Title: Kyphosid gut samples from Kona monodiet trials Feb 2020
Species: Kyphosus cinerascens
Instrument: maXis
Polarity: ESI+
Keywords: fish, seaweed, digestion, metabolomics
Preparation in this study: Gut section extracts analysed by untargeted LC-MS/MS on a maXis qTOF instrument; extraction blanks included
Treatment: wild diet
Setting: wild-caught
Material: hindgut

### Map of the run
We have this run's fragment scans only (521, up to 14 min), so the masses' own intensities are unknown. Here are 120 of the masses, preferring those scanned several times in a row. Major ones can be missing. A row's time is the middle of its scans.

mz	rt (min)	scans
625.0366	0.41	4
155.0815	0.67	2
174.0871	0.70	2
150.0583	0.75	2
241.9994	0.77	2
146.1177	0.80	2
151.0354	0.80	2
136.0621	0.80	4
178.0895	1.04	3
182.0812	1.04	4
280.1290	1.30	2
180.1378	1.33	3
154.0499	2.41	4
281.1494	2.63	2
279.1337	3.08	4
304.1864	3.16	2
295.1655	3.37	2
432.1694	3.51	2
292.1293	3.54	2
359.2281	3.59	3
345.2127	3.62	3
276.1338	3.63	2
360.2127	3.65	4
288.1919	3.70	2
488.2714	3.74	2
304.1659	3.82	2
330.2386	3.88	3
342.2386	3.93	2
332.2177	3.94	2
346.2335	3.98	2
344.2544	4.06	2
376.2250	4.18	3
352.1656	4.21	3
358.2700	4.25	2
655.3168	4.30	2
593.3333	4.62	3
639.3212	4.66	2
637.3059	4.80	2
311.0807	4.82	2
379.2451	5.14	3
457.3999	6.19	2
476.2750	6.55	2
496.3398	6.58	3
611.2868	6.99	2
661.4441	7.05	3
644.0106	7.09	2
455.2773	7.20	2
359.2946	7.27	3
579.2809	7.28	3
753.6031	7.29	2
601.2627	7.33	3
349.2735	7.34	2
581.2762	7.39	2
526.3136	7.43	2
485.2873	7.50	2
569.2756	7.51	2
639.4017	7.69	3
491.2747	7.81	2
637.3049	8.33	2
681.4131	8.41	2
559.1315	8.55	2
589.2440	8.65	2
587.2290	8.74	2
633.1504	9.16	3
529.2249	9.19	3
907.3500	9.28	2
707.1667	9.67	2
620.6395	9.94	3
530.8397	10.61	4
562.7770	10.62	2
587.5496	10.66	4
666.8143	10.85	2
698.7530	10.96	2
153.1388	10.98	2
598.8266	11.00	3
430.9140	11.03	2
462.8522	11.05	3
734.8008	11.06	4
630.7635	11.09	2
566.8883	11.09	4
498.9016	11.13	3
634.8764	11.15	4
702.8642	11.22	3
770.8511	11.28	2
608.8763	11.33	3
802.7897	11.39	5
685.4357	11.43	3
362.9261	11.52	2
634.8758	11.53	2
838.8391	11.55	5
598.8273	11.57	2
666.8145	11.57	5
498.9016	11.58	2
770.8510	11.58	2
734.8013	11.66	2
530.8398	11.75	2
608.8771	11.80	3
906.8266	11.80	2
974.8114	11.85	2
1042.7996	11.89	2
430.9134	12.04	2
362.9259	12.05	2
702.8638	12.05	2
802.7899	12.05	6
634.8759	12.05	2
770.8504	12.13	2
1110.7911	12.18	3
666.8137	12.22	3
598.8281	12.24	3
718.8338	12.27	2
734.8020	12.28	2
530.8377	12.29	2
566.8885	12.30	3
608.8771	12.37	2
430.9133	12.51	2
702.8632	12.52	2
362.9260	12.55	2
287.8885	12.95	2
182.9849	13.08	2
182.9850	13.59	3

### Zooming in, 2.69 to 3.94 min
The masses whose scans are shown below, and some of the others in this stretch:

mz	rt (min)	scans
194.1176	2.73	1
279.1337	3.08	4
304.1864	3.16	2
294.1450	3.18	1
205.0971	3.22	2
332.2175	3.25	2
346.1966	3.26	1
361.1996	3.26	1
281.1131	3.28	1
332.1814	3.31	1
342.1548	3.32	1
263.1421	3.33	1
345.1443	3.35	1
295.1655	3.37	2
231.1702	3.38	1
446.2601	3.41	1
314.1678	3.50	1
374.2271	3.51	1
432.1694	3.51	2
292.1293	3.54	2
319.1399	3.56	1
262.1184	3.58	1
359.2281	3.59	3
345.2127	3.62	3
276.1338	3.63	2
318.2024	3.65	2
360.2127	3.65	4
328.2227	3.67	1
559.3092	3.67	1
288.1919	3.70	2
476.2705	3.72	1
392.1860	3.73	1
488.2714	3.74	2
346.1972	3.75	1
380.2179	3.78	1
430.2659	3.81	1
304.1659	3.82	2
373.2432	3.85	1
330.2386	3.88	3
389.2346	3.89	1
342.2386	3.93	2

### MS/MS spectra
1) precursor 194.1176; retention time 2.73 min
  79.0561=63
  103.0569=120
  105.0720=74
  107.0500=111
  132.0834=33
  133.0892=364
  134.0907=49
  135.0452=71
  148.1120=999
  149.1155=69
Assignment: Ion formula probably C11H16NO2+. This spectrum alone may not be enough to confirm it. (p = 0.84).
Peak assignments:
  107.0500 C7H7O+ loss of C4H9NO
  133.0892 C9H11N+•
  135.0452 C8H7O2+ loss of C3H9N
  148.1120 C10H14N+ loss of CH2O2

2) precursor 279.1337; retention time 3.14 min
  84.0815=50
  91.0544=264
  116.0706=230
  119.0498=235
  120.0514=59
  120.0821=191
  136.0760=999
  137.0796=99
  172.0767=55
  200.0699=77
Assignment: tyrosyl-proline, NC(Cc1ccc(O)cc1)C(=O)N1CCCC1C(=O)O or a close isomer (C14H18N2O4, [M+H]+). (p = 0.93). Class: Carboxylic acids and derivatives.
Peak assignments:
  84.0815 C5H10N+
  91.0544 C7H7+
  116.0706 C5H10NO2+
  119.0498 C8H7O+
  136.0760 C8H10NO+
  172.0767 C11H10NO+

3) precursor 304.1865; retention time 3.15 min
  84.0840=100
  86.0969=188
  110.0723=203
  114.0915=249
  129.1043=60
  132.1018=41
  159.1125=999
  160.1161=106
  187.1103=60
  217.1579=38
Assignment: Ion C13H26N3O5+, likely [M+H]+ of C13H25N3O5; structure open. (p = 0.96).
Peak assignments:
  86.0969 C5H12N+
  110.0723 C5H8N3+
  114.0915 C6H12NO+
  132.1018 C6H14NO2+
  159.1125 C7H15N2O2+
Candidates for C13H25N3O5 [M+H]+, with the chance of each:
  Ser-Val-Val, CC(C)C(NC(=O)C(NC(=O)C(N)CO)C(C)C)C(=O)O, p=38%
  not listed, p=62%

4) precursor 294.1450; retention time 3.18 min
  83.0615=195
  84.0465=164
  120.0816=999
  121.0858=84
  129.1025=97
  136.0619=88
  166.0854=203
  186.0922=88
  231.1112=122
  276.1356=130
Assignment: Ion formula probably C14H20N3O4+. Another ion of the same compound would help confirm this. (p = 0.84).
Peak assignments:
  83.0615 C4H7N2+
  120.0816 C8H10N+
  129.1025 C6H13N2O+
  186.0922 C12H12NO+
  276.1356 C14H18N3O3+ loss of H2O

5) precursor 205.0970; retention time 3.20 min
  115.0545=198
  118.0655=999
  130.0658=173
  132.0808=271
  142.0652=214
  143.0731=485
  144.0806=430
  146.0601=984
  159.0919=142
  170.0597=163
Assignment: [M+H]+ of Tryptophan (C11H12N2O2); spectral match. NC(Cc1c[nH]c2ccccc12)C(=O)O.
Peak assignments:
  115.0545 C9H7+ loss of C2H6N2O2
  118.0655 C8H8N+ from *c1c[nH]c2ccccc12
  130.0658 C9H8N+ indolylmethyl (quinolinium)
  132.0808 C9H10N+ from *Cc1c[nH]c2ccccc12
  142.0652 C10H8N+ loss of CH5NO2
  143.0731 C10H9N+•
  144.0806 C10H10N+ loss of CH3NO2
  146.0601 C9H8NO+ loss of C2H5NO
  159.0919 C10H11N2+ tryptophan immonium
  170.0597 C11H8NO+ loss of H2O + NH3

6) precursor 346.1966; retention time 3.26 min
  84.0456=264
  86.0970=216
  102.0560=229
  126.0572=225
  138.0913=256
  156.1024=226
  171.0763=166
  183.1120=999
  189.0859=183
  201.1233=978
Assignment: Ion C15H28N3O6+, likely [M+H]+ of C15H27N3O6; structure open. This scan alone may not settle the call. (p = 0.84).
Peak assignments:
  86.0970 C5H12N+
  102.0560 C4H8NO2+
  138.0913 C8H12NO+
  156.1024 C8H14NO2+
  171.0763 C7H11N2O3+
  201.1233 C9H17N2O3+
Candidates for C15H27N3O6 [M+H]+, with the chance of each:
  Glu-Val-Val, CC(C)C(NC(=O)C(NC(=O)C(N)CCC(=O)O)C(C)C)C(=O)O, p=30%
  not listed, p=70%

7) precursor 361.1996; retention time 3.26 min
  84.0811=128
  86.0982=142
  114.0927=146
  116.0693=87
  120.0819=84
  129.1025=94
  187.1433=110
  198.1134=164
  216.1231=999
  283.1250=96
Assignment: By mass alone: 129.1025 C6H13N2O+, 84.0811 C5H10N+.

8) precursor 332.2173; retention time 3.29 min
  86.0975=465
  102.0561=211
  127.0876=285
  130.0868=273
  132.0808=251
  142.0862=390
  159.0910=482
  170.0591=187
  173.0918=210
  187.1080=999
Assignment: Ion formula probably C15H30N3O5+. This scan alone may not settle the call. (p = 0.65).
Peak assignments:
  86.0975 C5H12N+
  102.0561 C4H8NO2+
  127.0876 C6H11N2O+
  130.0868 C6H12NO2+
  132.0808 C9H10N+
  142.0862 C7H12NO2+
  159.0910 C10H11N2+
  173.0918 C7H13N2O3+
  187.1080 C8H15N2O3+

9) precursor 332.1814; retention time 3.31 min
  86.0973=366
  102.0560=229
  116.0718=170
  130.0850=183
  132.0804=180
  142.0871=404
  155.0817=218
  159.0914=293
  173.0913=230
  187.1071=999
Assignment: Ion C14H26N3O6+, likely [M+H]+ of C14H25N3O6; structure open. (p = 0.88).
Peak assignments:
  86.0973 C5H12N+
  102.0560 C4H8NO2+
  116.0718 C5H10NO2+
  132.0804 C9H10N+
  142.0871 C7H12NO2+
  155.0817 C7H11N2O2+
  159.0914 C10H11N2+
  187.1071 C8H15N2O3+

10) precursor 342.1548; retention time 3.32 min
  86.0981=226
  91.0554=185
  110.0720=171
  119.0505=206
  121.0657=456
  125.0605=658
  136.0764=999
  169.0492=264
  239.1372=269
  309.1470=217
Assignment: Ion formula probably C16H24NO7+. (p = 0.53).
Peak assignments:
  121.0657 C8H9O+
  125.0605 C7H9O2+
  136.0764 C8H10NO+
  169.0492 C8H9O4+

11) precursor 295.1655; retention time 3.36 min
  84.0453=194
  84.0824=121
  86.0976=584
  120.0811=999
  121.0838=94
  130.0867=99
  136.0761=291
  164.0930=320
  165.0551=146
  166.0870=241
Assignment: [M+H]+ of C15H22N2O4; probably H-Tyr-Leu-OH, CC(C)CC(NC(=O)C(N)Cc1ccc(O)cc1)C(=O)O or a near isomer. (p = 0.73). Class: Carboxylic acids and derivatives.
Peak assignments:
  84.0453 C4H6NO+
  120.0811 C8H10N+
  130.0867 C6H12NO2+
  136.0761 C8H10NO+
  164.0930 C6H14NO4+
  165.0551 C9H9O3+
  166.0870 C9H12NO2+

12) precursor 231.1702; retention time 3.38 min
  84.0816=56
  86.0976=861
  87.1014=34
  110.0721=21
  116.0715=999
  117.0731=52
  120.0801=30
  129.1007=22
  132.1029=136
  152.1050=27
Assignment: Ion formula probably C11H23N2O3+. This spectrum alone may not be enough to confirm it. (p = 0.79).
Peak assignments:
  84.0816 C5H10N+
  116.0715 C5H10NO2+
  132.1029 C6H14NO2+ loss of C5H9NO

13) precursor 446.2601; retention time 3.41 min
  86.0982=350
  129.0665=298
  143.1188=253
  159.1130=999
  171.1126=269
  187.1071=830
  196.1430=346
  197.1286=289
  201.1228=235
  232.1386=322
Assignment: Ion C19H36N5O7+, likely [M+H]+ of C19H35N5O7; structure open. This scan alone may not settle the call. (p = 0.86).
Peak assignments:
  129.0665 C5H9N2O2+
  143.1188 C7H15N2O+
  159.1130 C7H15N2O2+
  171.1126 C8H15N2O2+
  197.1286 C10H17N2O2+
Candidates for C19H35N5O7 [M+H]+, with the chance of each:
  CC(C)CC(NC(=O)C(NC(=O)C(N)CC(N)=O)C(C)C)C(=O)NC(C(=O)O)C(C)O (in silico), p=7%
  CCC(C)C(NC(=O)C(NC(=O)C(N)CC(N)=O)C(C)C)C(=O)NC(C(=O)O)C(C)O (in silico), p=4%
  not listed, p=89%

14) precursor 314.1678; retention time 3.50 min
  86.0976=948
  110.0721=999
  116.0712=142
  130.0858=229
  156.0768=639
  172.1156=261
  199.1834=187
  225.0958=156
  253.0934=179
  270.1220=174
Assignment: By mass alone: 116.0712 C5H10NO2+.

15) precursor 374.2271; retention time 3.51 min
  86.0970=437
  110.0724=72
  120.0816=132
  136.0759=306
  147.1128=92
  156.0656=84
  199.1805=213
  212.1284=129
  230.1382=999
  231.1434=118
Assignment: Ion formula probably C17H32N3O6+. This scan alone may not settle the call. (p = 0.53).
Peak assignments:
  86.0970 C5H12N+
  110.0724 C5H8N3+
  120.0816 C8H10N+
  136.0759 C8H10NO+
  147.1128 C6H15N2O2+
  156.0656 C7H10NO3+
  199.1805 C11H23N2O+
  212.1284 C11H18NO3+
Candidates for C17H31N3O6 [M+H]+, with the chance of each:
  Ile-Ile-Glu, CCC(C)C(N)C(=O)NC(C(=O)NC(CCC(=O)O)C(=O)O)C(C)CC, p=10%
  Leu-Leu-Glu, CC(C)CC(N)C(=O)NC(CC(C)C)C(=O)NC(CCC(=O)O)C(=O)O, p=8%
  Ile-Leu-Glu, CCC(C)C(N)C(=O)NC(CC(C)C)C(=O)NC(CCC(=O)O)C(=O)O, p=4%
  Leu-Ile-Glu, CCC(C)C(NC(=O)C(N)CC(C)C)C(=O)NC(CCC(=O)O)C(=O)O, p=3%
  not listed, p=75%

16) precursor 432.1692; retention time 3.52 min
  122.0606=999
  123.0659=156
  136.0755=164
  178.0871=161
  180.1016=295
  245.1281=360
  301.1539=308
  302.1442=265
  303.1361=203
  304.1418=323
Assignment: By mass alone: 122.0606 C7H8NO+.

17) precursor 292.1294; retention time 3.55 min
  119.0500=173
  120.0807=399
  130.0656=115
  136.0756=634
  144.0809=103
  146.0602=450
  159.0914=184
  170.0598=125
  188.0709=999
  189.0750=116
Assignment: Composition C14H18N3O4+; not identified further. (p = 0.99). Class: Carboxylic acids and derivatives.
Peak assignments:
  119.0500 C8H7O+
  120.0807 C8H10N+
  130.0656 C9H8N+
  136.0756 C8H10NO+
  144.0809 C10H10N+
  146.0602 C9H8NO+
  159.0914 C10H11N2+
  170.0598 C11H8NO+
  188.0709 C11H10NO2+

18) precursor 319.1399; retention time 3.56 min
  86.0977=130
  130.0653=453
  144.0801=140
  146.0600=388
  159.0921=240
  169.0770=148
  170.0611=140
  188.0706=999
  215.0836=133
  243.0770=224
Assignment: [M+H]+ of C15H18N4O4; probably Asn-Trp, NC(=O)CC(N)C(=O)NC(Cc1c[nH]c2ccccc12)C(=O)O or a near isomer. (p = 0.73). Class: Carboxylic acids and derivatives.
Peak assignments:
  130.0653 C9H8N+
  146.0600 C9H8NO+
  159.0921 C10H11N2+
  169.0770 C11H9N2+
  170.0611 C11H8NO+
  188.0706 C11H10NO2+
  243.0770 C13H11N2O3+ loss of C2H8N2O

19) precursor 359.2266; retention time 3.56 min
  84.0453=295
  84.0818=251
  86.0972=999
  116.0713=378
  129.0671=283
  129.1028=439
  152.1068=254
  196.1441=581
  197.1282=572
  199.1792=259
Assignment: By mass alone: 152.1068 C9H14NO+, 129.1028 C6H13N2O+, 116.0713 C5H10NO2+.

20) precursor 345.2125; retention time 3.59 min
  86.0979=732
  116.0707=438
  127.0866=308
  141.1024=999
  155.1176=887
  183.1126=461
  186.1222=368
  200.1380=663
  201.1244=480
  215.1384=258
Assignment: Ion C15H29N4O5+, likely [M+H]+ of C15H28N4O5; structure open. (p = 0.94).
Peak assignments:
  116.0707 C5H10NO2+
  127.0866 C6H11N2O+
  141.1024 C7H13N2O+
  155.1176 C8H15N2O+
  183.1126 C9H15N2O2+
  201.1244 C9H17N2O3+
Candidates for C15H28N4O5 [M+H]+, with the chance of each:
  Asn-Val-Leu, CC(C)CC(NC(=O)C(NC(=O)C(N)CC(N)=O)C(C)C)C(=O)O, p=19%
  Asn-Val-Ile, CCC(C)C(NC(=O)C(NC(=O)C(N)CC(N)=O)C(C)C)C(=O)O, p=5%
  not listed, p=76%

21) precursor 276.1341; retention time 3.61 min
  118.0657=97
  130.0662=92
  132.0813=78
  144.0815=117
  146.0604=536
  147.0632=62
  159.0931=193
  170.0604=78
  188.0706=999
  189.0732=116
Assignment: [M+H]+ of C14H17N3O3; probably Alanyl-tryptophan, CC(N)C(=O)NC(Cc1c[nH]c2ccccc12)C(=O)O or a near isomer. (p = 0.71).
Peak assignments:
  118.0657 C8H8N+
  130.0662 C9H8N+
  132.0813 C9H10N+
  144.0815 C10H10N+
  146.0604 C9H8NO+
  170.0604 C11H8NO+
  188.0706 C11H10NO2+ loss of C3H8N2O

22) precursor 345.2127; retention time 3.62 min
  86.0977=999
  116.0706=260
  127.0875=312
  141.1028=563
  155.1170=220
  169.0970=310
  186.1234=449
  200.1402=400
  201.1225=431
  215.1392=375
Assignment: Ion C15H29N4O5+, likely [M+H]+ of C15H28N4O5; structure open. (p = 0.94).
Peak assignments:
  116.0706 C5H10NO2+
  127.0875 C6H11N2O+
  141.1028 C7H13N2O+
  169.0970 C8H13N2O2+
  186.1234 C8H16N3O2+
  200.1402 C9H18N3O2+
  215.1392 C10H19N2O3+
Candidates for C15H28N4O5 [M+H]+, with the chance of each:
  Asn-Val-Leu, CC(C)CC(NC(=O)C(NC(=O)C(N)CC(N)=O)C(C)C)C(=O)O, p=19%
  Asn-Val-Ile, CCC(C)C(NC(=O)C(NC(=O)C(N)CC(N)=O)C(C)C)C(=O)O, p=5%
  not listed, p=76%

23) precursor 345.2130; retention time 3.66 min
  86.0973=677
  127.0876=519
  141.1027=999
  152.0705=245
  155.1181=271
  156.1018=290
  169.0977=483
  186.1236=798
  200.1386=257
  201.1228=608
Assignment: Ion C15H29N4O5+, likely [M+H]+ of C15H28N4O5; structure open. (p = 0.97).
Peak assignments:
  86.0973 C5H12N+
  127.0876 C6H11N2O+
  141.1027 C7H13N2O+
  152.0705 C8H10NO2+
  155.1181 C8H15N2O+
  156.1018 C8H14NO2+
  169.0977 C8H13N2O2+
  186.1236 C8H16N3O2+
  201.1228 C9H17N2O3+
Candidates for C15H28N4O5 [M+H]+, with the chance of each:
  Asn-Leu-Val, CC(C)CC(NC(=O)C(N)CC(N)=O)C(=O)NC(C(=O)O)C(C)C, p=7%
  Asn-Val-Leu, CC(C)CC(NC(=O)C(NC(=O)C(N)CC(N)=O)C(C)C)C(=O)O, p=5%
  Leu-Asn-Val, CC(C)CC(N)C(=O)NC(CC(N)=O)C(=O)NC(C(=O)O)C(C)C, p=4%
  not listed, p=84%

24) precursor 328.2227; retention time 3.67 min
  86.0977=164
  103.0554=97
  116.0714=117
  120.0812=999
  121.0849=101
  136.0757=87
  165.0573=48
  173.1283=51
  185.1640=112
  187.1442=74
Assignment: Ion C16H30N3O4+, likely [M+H]+ of C16H29N3O4; structure open. This scan alone may not settle the call. (p = 0.92).
Peak assignments:
  103.0554 C8H7+
  116.0714 C5H10NO2+
  120.0812 C8H10N+
  136.0757 C8H10NO+
  173.1283 C8H17N2O2+
  187.1442 C9H19N2O2+

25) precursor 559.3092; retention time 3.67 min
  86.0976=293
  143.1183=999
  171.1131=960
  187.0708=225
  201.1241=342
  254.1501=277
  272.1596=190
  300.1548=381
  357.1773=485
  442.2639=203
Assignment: Ion C24H43N6O9+, likely [M+H]+ of C24H42N6O9; structure open. (p = 0.89).
Peak assignments:
  86.0976 C5H12N+
  143.1183 C7H15N2O+
  171.1131 C8H15N2O2+
  201.1241 C9H17N2O3+
  254.1501 C12H20N3O3+
  272.1596 C10H20N6O3+•
  300.1548 C11H20N6O4+•
  357.1773 C15H25N4O6+

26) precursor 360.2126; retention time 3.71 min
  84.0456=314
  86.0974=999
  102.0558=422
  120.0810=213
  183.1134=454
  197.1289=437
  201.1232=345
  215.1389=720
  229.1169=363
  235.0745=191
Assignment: Tentatively Glu-Val-Leu, CC(C)CC(NC(=O)C(NC(=O)C(N)CCC(=O)O)C(C)C)C(=O)O or a related isomer (C16H29N3O6, [M+H]+). (p = 0.51).
Peak assignments:
  86.0974 C5H12N+
  102.0558 C4H8NO2+
  120.0810 C8H10N+
  183.1134 C9H15N2O2+
  197.1289 C10H17N2O2+
  201.1232 C9H17N2O3+
  215.1389 C10H19N2O3+
Candidates for C16H29N3O6 [M+H]+, with the chance of each:
  Glu-Val-Leu, CC(C)CC(NC(=O)C(NC(=O)C(N)CCC(=O)O)C(C)C)C(=O)O, p=11%
  Glu-Leu-Val, CC(C)CC(NC(=O)C(N)CCC(=O)O)C(=O)NC(C(=O)O)C(C)C, p=9%
  Glu-Val-Ile, CCC(C)C(NC(=O)C(NC(=O)C(N)CCC(=O)O)C(C)C)C(=O)O, p=4%
  Glu-Ile-Val, CCC(C)C(NC(=O)C(N)CCC(=O)O)C(=O)NC(C(=O)O)C(C)C, p=4%
  not listed, p=72%

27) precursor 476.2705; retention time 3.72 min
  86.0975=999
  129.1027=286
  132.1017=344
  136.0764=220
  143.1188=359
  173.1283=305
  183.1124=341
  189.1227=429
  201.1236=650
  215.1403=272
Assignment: By mass alone: 136.0764 C8H10NO+, 129.1027 C6H13N2O+. Commonly read as 136.0764 (tyrosine immonium), though other structures fit.

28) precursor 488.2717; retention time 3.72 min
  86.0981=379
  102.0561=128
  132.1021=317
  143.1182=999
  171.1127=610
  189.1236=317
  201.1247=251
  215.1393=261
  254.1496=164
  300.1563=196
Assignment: Ion C21H38N5O8+, likely [M+H]+ of C21H37N5O8; structure open. (p = 0.96).
Peak assignments:
  102.0561 C4H8NO2+
  132.1021 C6H14NO2+
  143.1182 C7H15N2O+
  171.1127 C8H15N2O2+
  189.1236 C8H17N2O3+
  201.1247 C9H17N2O3+
  215.1393 C10H19N2O3+
  254.1496 C12H20N3O3+
  300.1563 C13H22N3O5+

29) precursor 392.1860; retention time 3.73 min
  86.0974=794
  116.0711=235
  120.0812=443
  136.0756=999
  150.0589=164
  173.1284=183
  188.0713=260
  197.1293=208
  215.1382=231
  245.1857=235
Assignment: Ion C16H30N3O6S+, likely [M+H]+ of C16H29N3O6S; structure open. This scan alone may not settle the call. (p = 0.87).
Peak assignments:
  86.0974 C5H12N+
  116.0711 C5H10NO2+
  120.0812 C8H10N+
  136.0756 C8H10NO+
  150.0589 C5H12NO2S+
  173.1284 C8H17N2O2+
  188.0713 C11H10NO2+
  197.1293 C10H17N2O2+
  245.1857 C12H25N2O3+

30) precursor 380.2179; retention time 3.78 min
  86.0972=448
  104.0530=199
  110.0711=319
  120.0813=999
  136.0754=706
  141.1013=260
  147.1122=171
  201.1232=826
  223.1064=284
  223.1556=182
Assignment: Ion C19H30N3O5+, likely [M+H]+ of C19H29N3O5; structure open. (p = 0.73).
Peak assignments:
  86.0972 C5H12N+
  110.0711 C5H8N3+
  120.0813 C8H10N+
  136.0754 C8H10NO+
  147.1122 C6H15N2O2+
  201.1232 C9H17N2O3+

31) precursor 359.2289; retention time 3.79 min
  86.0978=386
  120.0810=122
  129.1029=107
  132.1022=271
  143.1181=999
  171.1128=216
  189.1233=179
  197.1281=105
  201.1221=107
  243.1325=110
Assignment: Ion C16H31N4O5+, likely [M+H]+ of C16H30N4O5; structure open. (p = 0.95). Class: Polypeptides.
Peak assignments:
  120.0810 C8H10N+
  129.1029 C6H13N2O+
  132.1022 C6H14NO2+
  143.1181 C7H15N2O+
  171.1128 C8H15N2O2+
  189.1233 C8H17N2O3+
  197.1281 C10H17N2O2+

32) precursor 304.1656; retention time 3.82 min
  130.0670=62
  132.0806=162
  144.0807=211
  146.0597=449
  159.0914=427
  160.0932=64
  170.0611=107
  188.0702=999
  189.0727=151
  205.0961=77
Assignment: Tentatively Val-trp, CC(C)C(N)C(=O)NC(Cc1c[nH]c2ccccc12)C(=O)O or a related isomer (C16H21N3O3, [M+H]+). (p = 0.62). Class: Carboxylic acids and derivatives.
Peak assignments:
  132.0806 C9H10N+
  144.0807 C10H10N+
  146.0597 C9H8NO+
  159.0914 C10H11N2+
  170.0611 C11H8NO+
  188.0702 C11H10NO2+

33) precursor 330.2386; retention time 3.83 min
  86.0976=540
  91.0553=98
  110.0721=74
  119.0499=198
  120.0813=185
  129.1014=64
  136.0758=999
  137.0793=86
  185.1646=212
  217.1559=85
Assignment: Tentatively Ile-Val-Val, CCC(C)C(N)C(=O)NC(C(=O)NC(C(=O)O)C(C)C)C(C)C or a related isomer (C16H31N3O4, [M+H]+). (p = 0.52).
Peak assignments:
  86.0976 C5H12N+
  91.0553 C7H7+
  110.0721 C5H8N3+
  119.0499 C8H7O+
  120.0813 C8H10N+
  136.0758 C8H10NO+
  185.1646 C10H21N2O+
  217.1559 C10H21N2O3+
Candidates for C16H31N3O4 [M+H]+, with the chance of each:
  Ile-Val-Val, CCC(C)C(N)C(=O)NC(C(=O)NC(C(=O)O)C(C)C)C(C)C, p=17%
  Leu-Val-Val, CC(C)CC(N)C(=O)NC(C(=O)NC(C(=O)O)C(C)C)C(C)C, p=9%
  Val-Leu-Val, CC(C)CC(NC(=O)C(N)C(C)C)C(=O)NC(C(=O)O)C(C)C, p=3%
  not listed, p=71%

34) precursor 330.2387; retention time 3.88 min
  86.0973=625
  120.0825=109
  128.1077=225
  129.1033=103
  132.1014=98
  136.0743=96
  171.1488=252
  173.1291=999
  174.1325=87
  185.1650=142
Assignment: Ion C16H32N3O4+, likely [M+H]+ of C16H31N3O4; structure open. (p = 0.98).
Peak assignments:
  86.0973 C5H12N+
  128.1077 C7H14NO+
  129.1033 C6H13N2O+
  132.1014 C6H14NO2+
  171.1488 C9H19N2O+
  173.1291 C8H17N2O2+
  185.1650 C10H21N2O+

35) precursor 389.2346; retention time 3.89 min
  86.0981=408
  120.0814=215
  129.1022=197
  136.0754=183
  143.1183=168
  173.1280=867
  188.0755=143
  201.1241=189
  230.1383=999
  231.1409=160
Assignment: By mass alone: 143.1183 C7H15N2O+, 129.1022 C6H13N2O+, 120.0814 C8H10N+. Commonly read as 120.0814 (phenylalanine immonium), though other structures fit.

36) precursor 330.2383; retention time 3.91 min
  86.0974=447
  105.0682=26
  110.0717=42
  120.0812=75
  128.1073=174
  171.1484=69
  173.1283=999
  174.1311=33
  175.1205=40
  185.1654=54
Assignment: Ion C16H32N3O4+, likely [M+H]+ of C16H31N3O4; structure open. (p = 0.97).
Peak assignments:
  86.0974 C5H12N+
  110.0717 C5H8N3+
  120.0812 C8H10N+
  128.1073 C7H14NO+
  173.1283 C8H17N2O2+
  185.1654 C10H21N2O+

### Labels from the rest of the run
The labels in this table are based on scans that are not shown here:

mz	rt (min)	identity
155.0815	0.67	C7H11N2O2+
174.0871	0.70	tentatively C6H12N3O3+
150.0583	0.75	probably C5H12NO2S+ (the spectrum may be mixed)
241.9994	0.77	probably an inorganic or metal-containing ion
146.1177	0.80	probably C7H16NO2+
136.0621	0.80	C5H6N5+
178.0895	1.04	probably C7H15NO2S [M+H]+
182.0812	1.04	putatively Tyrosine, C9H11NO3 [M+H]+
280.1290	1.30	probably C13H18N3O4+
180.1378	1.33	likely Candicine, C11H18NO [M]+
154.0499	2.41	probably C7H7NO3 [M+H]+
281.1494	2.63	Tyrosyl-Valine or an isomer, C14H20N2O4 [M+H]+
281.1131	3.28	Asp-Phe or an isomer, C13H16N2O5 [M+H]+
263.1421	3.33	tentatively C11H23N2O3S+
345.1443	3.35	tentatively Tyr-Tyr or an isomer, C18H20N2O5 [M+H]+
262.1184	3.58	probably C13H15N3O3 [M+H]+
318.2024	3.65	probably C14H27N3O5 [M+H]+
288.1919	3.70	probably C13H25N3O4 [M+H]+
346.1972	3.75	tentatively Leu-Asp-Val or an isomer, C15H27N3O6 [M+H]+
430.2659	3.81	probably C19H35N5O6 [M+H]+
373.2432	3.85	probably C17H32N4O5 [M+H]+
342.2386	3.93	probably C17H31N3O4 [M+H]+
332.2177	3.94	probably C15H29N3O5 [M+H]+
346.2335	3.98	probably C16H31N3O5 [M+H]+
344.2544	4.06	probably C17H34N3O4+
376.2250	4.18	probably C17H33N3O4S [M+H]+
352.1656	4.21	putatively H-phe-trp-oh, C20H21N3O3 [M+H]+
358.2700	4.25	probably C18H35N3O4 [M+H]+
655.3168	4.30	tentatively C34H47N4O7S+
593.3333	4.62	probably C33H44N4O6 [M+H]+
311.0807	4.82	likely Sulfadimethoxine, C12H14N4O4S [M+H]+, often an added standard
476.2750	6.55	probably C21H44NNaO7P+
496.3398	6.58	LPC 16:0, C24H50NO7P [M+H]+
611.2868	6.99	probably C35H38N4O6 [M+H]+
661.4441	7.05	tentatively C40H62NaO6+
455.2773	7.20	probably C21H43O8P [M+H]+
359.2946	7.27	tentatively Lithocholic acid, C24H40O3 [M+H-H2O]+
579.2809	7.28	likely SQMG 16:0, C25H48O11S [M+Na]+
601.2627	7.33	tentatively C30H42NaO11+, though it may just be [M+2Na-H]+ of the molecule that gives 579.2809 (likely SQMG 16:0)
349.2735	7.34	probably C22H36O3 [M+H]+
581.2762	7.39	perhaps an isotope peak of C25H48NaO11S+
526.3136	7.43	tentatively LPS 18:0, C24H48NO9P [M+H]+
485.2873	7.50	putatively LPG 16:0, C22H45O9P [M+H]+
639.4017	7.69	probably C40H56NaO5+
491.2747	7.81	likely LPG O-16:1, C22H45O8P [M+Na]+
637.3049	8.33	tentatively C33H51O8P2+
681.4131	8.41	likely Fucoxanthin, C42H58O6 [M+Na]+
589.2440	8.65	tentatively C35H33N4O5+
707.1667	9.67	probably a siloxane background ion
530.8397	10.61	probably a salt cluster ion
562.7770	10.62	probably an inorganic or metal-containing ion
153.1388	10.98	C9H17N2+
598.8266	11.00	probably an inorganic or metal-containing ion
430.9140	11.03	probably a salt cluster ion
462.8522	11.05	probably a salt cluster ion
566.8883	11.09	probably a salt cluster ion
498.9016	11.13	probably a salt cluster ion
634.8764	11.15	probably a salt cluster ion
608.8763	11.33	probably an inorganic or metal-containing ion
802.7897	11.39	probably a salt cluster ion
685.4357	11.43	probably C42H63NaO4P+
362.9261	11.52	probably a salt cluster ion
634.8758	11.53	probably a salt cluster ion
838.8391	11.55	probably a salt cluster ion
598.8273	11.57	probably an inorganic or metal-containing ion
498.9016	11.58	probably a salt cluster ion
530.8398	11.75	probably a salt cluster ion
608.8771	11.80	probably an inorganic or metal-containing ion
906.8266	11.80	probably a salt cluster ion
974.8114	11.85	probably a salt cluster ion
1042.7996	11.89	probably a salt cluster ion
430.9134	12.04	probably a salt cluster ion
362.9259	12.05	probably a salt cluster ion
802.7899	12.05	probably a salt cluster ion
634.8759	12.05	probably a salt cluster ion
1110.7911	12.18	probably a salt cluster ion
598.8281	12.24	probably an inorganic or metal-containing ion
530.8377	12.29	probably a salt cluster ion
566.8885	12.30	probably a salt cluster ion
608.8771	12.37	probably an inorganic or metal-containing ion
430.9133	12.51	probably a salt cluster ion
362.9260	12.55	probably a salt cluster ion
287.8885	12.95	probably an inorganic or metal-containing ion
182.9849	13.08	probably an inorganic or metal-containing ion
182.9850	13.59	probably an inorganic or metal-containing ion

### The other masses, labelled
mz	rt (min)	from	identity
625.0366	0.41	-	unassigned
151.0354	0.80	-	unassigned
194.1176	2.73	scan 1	tentatively C11H16NO2+
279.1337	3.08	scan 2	tyrosyl-proline or an isomer, C14H18N2O4 [M+H]+
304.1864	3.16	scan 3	probably C13H25N3O5 [M+H]+
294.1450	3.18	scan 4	tentatively C14H20N3O4+
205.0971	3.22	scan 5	putatively Tryptophan, C11H12N2O2 [M+H]+
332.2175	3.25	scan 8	tentatively C15H30N3O5+
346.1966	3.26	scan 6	probably C15H27N3O6 [M+H]+
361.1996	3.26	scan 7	unassigned
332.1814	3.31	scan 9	probably C14H25N3O6 [M+H]+
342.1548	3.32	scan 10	tentatively C16H24NO7+
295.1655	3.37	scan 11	likely H-Tyr-Leu-OH or an isomer, C15H22N2O4 [M+H]+
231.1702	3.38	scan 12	tentatively C11H23N2O3+
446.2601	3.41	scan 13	probably C19H35N5O7 [M+H]+
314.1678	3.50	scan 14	unassigned
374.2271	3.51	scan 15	tentatively C17H32N3O6+
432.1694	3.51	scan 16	unassigned
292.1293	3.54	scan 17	C14H18N3O4+
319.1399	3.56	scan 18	likely Asn-Trp or an isomer, C15H18N4O4 [M+H]+
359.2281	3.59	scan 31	probably C16H30N4O5 [M+H]+
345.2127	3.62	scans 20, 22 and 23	probably C15H28N4O5 [M+H]+
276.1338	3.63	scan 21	likely Alanyl-tryptophan or an isomer, C14H17N3O3 [M+H]+
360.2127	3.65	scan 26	tentatively Glu-Val-Leu or an isomer, C16H29N3O6 [M+H]+
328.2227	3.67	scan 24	probably C16H29N3O4 [M+H]+
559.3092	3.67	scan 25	probably C24H42N6O9 [M+H]+
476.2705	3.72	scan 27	unassigned
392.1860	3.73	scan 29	probably C16H29N3O6S [M+H]+
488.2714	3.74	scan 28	probably C21H37N5O8 [M+H]+
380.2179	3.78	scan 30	probably C19H29N3O5 [M+H]+
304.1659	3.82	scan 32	tentatively Val-trp or an isomer, C16H21N3O3 [M+H]+
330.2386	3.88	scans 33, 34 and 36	tentatively Ile-Val-Val or an isomer, C16H31N3O4 [M+H]+
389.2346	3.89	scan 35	unassigned
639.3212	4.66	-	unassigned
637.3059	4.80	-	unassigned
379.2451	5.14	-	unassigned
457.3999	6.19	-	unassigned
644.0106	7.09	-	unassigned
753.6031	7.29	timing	probably [2M+H]+ of the molecule that gives 359.2946 (tentatively Lithocholic acid)
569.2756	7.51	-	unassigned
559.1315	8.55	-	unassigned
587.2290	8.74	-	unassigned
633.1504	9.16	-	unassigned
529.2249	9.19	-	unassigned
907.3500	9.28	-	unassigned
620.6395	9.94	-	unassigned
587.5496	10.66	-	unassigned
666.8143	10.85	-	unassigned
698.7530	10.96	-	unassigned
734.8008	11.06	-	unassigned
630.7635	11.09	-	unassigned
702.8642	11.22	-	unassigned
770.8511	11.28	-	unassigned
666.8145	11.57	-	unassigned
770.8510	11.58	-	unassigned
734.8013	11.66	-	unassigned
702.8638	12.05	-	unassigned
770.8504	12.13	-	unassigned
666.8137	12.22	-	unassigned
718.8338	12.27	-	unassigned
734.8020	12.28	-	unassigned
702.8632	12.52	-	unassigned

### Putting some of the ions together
- At 7.27 min, 2 masses probably come from one molecule, tentatively Lithocholic acid (C24H40O3): 359.2946 [M+H-H2O]+ and 753.6031 [2M+H]+.